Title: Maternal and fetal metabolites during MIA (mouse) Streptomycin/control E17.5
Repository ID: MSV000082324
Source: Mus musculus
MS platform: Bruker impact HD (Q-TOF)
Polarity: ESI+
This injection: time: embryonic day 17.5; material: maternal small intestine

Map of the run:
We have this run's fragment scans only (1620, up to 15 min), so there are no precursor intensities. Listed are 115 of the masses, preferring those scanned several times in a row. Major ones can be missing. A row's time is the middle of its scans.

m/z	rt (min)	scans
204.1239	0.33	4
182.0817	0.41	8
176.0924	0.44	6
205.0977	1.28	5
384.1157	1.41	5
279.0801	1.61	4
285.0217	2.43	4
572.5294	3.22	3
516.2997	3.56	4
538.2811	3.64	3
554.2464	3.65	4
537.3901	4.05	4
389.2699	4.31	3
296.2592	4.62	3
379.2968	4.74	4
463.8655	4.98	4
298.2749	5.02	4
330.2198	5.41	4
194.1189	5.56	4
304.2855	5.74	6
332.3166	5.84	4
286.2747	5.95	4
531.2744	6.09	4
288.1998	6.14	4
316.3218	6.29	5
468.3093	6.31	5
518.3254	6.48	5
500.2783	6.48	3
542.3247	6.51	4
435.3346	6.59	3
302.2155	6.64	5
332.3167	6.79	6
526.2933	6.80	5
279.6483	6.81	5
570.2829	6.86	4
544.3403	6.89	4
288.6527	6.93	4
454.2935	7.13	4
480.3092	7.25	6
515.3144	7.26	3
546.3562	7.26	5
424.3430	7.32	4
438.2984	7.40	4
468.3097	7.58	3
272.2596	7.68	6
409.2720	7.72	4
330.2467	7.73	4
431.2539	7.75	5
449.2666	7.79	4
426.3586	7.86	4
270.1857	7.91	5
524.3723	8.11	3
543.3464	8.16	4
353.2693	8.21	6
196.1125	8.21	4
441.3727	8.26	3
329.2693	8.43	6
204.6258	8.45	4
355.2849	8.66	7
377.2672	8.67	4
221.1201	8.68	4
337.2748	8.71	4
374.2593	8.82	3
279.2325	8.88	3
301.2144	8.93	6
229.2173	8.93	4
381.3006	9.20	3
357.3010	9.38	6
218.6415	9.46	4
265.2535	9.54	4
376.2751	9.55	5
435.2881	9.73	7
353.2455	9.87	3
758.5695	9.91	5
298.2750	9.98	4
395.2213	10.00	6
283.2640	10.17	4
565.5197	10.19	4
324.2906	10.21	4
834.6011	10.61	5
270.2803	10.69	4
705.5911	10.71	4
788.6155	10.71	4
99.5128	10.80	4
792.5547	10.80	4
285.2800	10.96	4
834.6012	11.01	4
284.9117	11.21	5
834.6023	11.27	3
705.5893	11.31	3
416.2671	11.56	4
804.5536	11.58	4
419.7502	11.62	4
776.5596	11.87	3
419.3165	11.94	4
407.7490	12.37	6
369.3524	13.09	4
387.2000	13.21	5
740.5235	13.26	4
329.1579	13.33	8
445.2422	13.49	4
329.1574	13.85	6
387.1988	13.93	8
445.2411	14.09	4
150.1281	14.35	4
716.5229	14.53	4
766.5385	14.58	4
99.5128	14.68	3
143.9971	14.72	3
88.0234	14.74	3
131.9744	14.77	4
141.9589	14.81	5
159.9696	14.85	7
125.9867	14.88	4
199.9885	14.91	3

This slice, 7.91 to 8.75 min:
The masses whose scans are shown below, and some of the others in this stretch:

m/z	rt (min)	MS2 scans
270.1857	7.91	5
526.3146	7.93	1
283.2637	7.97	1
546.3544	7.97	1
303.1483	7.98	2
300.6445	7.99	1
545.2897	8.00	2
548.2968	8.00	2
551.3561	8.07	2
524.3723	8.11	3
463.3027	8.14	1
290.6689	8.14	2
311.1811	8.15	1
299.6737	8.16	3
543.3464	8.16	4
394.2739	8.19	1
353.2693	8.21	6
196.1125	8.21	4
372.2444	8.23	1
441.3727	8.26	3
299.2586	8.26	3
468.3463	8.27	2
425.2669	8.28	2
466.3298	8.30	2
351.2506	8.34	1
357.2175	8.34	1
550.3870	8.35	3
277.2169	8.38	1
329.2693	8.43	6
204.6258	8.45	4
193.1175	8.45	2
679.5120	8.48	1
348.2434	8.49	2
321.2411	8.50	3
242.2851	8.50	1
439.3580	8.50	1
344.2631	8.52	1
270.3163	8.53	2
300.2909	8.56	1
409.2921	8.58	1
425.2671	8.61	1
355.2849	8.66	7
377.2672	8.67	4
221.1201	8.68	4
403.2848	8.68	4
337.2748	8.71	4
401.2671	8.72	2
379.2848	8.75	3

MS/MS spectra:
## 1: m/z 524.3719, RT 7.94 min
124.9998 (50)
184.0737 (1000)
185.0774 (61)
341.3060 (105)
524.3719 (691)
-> The ion is C26H55NO7P+.
Assigned peaks: 524.3719 C26H55NO7P+ (precursor) | 341.3060 C21H41O3+ | 184.0737 C5H15NO4P+ | 124.9998 C2H6O4P+

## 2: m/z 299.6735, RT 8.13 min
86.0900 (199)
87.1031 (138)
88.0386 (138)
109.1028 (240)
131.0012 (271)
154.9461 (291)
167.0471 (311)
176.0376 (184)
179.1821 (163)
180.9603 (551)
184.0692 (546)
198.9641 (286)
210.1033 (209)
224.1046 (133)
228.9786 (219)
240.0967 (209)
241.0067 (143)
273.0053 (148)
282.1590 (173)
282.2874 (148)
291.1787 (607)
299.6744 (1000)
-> By mass alone: 88.0386 C3H6NO2+.

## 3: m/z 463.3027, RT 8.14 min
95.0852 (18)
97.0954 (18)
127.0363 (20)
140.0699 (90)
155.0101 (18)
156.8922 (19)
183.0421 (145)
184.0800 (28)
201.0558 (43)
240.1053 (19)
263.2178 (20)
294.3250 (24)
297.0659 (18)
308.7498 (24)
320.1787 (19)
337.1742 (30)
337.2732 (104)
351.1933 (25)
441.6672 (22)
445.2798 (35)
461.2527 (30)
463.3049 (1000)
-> By mass alone: 95.0852 C7H11+.

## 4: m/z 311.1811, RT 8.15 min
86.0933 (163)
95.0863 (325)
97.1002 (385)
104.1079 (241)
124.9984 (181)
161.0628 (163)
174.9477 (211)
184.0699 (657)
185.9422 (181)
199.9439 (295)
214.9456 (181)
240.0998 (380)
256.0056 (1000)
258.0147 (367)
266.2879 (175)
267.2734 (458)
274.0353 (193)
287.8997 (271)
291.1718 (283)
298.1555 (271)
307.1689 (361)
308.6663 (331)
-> By mass alone: 104.1079 C5H14NO+, 95.0863 C7H11+. Commonly read as 104.1079 (choline), though other structures fit.

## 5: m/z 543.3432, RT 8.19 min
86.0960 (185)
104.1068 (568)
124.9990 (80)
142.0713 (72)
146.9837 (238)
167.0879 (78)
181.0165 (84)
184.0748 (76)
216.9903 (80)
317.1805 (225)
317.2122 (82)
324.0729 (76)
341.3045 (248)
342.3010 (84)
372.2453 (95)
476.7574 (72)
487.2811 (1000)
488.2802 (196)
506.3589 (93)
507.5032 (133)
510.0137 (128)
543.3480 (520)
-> Losses from the precursor: C4H8 to 487.2811. By mass alone: 104.1068 C5H14NO+, 86.0960 C5H12N+. Commonly read as 104.1068 (choline), though other structures fit.

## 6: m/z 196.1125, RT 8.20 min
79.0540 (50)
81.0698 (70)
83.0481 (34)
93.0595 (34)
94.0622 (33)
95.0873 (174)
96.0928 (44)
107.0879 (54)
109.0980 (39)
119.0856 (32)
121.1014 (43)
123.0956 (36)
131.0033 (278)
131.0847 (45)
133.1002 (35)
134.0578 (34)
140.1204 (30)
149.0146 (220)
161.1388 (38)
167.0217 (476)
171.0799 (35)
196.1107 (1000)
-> No annotation.

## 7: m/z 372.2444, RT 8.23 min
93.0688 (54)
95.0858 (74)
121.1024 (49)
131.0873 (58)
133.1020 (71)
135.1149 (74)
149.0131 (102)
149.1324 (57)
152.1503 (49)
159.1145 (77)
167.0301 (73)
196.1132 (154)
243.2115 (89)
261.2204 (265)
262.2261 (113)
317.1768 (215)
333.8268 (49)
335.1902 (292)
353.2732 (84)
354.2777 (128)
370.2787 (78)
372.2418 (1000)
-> By mass alone: 149.1324 C11H17+, 133.1020 C10H13+, 95.0858 C7H11+.

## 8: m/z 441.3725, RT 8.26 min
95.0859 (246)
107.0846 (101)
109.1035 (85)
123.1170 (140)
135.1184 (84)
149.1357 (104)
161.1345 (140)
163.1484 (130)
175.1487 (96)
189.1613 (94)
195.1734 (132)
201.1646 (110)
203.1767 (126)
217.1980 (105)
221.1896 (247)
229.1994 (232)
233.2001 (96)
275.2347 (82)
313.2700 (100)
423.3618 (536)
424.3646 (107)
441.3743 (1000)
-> The ion is C30H49O2+.

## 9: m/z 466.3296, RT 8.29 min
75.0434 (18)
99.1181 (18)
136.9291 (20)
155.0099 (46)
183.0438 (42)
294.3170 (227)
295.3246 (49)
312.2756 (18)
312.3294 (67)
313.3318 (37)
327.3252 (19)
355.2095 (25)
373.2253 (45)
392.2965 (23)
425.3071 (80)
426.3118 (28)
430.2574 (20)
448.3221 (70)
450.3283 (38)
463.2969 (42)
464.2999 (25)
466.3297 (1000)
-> Probably LPE O-18:1, C23H48NO6P, as [M+H]+.

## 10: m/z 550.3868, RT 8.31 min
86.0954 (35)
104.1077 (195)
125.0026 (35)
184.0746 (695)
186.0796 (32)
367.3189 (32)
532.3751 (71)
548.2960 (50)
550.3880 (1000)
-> LPC 20:1, C28H56NO7P, [M+H]+; lysophosphatidylcholine by its class-specific fragments.
Assigned peaks: 550.3880 C28H57NO7P+ (precursor) | 532.3751 C28H55NO6P+ (H2O lost) | 104.1077 C5H14NO+

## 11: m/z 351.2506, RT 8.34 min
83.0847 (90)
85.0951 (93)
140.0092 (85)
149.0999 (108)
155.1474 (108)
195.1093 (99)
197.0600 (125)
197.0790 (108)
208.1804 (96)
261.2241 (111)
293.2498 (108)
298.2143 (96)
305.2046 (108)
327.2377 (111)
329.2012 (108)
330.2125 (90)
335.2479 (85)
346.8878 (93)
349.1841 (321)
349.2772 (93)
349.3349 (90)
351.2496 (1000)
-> The ion is C19H36NaO4+. Another ion of the same compound would help confirm this.

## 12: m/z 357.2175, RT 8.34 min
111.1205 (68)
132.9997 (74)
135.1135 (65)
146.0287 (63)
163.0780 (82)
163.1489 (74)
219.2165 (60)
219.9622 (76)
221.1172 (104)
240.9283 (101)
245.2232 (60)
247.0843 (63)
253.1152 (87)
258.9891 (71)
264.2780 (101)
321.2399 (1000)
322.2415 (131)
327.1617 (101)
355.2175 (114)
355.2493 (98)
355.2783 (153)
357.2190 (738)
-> Losses from the precursor: HCl to 321.2399. By mass alone: 163.1489 C12H19+.

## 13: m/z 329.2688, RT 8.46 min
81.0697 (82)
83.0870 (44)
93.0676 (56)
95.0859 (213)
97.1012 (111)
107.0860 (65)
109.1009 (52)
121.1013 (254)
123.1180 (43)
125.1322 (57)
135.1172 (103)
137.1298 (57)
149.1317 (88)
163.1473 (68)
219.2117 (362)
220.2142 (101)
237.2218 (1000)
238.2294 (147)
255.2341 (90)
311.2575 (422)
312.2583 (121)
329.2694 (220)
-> The ion is C19H37O4+.
Assigned peaks: 311.2575 C19H35O3+ (H2O lost) | 237.2218 C16H29O+ (C3H8O3 lost) | 219.2117 C16H27+ | 149.1317 C11H17+ | 135.1172 C10H15+ | 125.1322 C9H17+ | 123.1180 C9H15+ | 121.1013 C9H13+ | 109.1009 C8H13+ | 107.0860 C8H11+ | 97.1012 C7H13+ | 95.0859 C7H11+ | 81.0697 C6H9+

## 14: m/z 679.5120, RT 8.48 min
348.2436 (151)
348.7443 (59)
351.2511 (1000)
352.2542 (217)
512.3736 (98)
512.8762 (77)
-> Probably MG 16:1, C19H36O4, as [2M+Na]+. Another ion of the same compound would help confirm this.
Assigned peaks: 351.2511 C19H36NaO4+

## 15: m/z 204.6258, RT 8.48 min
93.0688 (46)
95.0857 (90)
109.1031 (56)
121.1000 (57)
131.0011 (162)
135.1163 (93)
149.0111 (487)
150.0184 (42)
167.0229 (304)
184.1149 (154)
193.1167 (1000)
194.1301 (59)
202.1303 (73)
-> Unknown.

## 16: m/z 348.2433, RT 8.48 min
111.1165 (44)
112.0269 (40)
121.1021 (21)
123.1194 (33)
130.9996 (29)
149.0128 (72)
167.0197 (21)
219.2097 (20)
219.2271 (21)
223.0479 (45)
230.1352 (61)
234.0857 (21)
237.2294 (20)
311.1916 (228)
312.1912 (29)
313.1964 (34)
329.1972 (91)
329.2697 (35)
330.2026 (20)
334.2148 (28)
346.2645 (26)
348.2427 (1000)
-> By mass alone: 121.1021 C9H13+, 111.1165 C8H15+.

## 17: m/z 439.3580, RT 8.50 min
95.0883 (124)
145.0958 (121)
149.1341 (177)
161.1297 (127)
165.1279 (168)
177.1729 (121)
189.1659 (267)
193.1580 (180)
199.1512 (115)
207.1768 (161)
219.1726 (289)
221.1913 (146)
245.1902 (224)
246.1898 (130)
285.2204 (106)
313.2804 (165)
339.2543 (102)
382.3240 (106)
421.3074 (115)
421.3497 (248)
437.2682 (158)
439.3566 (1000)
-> Tentative composition C30H47O2+.

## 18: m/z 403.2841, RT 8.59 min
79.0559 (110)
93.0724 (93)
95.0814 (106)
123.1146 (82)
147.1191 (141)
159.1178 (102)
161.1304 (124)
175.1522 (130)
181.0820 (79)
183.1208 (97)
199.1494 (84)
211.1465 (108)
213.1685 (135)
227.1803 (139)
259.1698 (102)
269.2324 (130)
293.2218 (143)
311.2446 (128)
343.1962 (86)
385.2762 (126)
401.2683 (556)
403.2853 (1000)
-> Tentative composition C25H39O4+.

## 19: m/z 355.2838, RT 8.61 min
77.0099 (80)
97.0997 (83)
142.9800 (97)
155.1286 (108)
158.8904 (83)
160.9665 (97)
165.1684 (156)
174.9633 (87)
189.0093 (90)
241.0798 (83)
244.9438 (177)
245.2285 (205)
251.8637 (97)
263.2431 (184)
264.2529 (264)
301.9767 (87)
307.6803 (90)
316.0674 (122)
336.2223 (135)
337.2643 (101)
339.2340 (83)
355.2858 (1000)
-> The ion is C21H39O4+. This scan alone may not settle the call.

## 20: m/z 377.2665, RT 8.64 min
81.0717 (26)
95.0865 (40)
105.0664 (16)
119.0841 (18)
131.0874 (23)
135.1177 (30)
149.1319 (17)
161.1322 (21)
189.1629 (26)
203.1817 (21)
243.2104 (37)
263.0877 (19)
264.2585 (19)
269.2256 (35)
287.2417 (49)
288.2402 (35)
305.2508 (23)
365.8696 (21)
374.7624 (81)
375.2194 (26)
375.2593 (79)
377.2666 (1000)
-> The ion is C21H38NaO4+. Another ion of the same compound would help confirm this.

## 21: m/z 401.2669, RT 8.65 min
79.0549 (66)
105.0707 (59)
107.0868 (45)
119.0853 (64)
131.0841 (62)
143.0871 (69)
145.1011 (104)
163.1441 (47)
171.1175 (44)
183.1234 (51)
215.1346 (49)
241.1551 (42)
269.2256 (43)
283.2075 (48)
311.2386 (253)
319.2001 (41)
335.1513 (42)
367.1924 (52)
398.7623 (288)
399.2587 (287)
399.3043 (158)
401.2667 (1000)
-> Losses from the precursor: C5H8O4 to 269.2256. By mass alone: 171.1175 C13H15+, 163.1441 C7H19N2O2+, 145.1011 C11H13+, 119.0853 C9H11+, 105.0707 C8H9+, 79.0549 C6H7+.

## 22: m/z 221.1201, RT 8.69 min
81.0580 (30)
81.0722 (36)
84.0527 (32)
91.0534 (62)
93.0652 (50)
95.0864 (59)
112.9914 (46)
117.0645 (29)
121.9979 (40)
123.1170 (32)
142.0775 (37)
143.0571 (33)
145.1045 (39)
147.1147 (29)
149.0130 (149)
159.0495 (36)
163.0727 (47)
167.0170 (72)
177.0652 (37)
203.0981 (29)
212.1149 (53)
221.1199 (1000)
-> No annotation.

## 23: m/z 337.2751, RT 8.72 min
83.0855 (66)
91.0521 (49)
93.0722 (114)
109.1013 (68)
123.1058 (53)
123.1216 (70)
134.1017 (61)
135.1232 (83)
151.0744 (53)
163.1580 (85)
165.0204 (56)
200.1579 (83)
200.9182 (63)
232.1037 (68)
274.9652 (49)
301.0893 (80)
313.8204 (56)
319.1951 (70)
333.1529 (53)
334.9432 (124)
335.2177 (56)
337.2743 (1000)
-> The ion is C21H37O3+. This scan alone may not settle the call.

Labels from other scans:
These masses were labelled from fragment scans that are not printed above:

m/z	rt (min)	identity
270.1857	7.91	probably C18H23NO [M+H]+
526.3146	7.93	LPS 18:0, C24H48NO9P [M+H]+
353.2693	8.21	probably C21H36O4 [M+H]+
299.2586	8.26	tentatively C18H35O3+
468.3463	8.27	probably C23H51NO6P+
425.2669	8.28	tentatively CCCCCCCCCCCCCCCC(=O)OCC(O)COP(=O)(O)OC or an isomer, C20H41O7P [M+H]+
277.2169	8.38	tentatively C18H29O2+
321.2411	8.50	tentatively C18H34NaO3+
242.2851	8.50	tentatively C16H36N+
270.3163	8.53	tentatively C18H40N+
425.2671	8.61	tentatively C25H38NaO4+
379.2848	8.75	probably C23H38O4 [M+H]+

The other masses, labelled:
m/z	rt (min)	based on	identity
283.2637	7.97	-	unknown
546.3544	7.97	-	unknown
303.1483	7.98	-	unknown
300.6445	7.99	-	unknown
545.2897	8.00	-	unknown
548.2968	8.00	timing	probably [M+Na]+ of the molecule that gives 526.3146 (LPS 18:0)
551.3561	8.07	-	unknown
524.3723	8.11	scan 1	C26H55NO7P+
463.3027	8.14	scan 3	unknown
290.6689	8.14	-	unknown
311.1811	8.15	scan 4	unknown
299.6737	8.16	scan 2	unknown
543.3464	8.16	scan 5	unknown
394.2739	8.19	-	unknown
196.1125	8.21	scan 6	unknown
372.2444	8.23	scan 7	unknown
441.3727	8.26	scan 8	probably C30H49O2+
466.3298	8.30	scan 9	likely LPE O-18:1, C23H48NO6P [M+H]+
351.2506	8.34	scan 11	probably C19H36NaO4+
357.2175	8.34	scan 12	unknown
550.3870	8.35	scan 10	LPC 20:1, C28H56NO7P [M+H]+
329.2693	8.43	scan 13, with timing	probably [M+H]+ of the molecule that gives 679.5120 (likely MG 16:1)
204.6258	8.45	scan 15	unknown
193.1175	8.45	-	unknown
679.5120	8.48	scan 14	likely MG 16:1, C19H36O4 [2M+Na]+
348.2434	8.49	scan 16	unknown
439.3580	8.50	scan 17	tentatively C30H47O2+
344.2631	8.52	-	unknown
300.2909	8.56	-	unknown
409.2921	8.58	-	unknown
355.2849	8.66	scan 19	probably C21H39O4+
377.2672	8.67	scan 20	probably C21H38NaO4+
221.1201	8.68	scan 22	unknown
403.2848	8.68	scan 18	tentatively C25H39O4+
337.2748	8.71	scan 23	probably C21H37O3+
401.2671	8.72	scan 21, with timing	probably [M+Na]+ of the molecule that gives 379.2848 (C23H38O4)

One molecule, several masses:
- At 7.93 min, 2 masses probably come from one molecule, LPS 18:0 (C24H48NO9P): 526.3146 [M+H]+ and 548.2968 [M+Na]+.
- At 8.48 min, 2 masses probably come from one molecule, likely MG 16:1 (C19H36O4): 679.5120 [2M+Na]+ and 329.2693 [M+H]+.
- At 8.75 min, 2 masses probably come from one molecule, C23H38O4: 379.2848 [M+H]+ and 401.2671 [M+Na]+.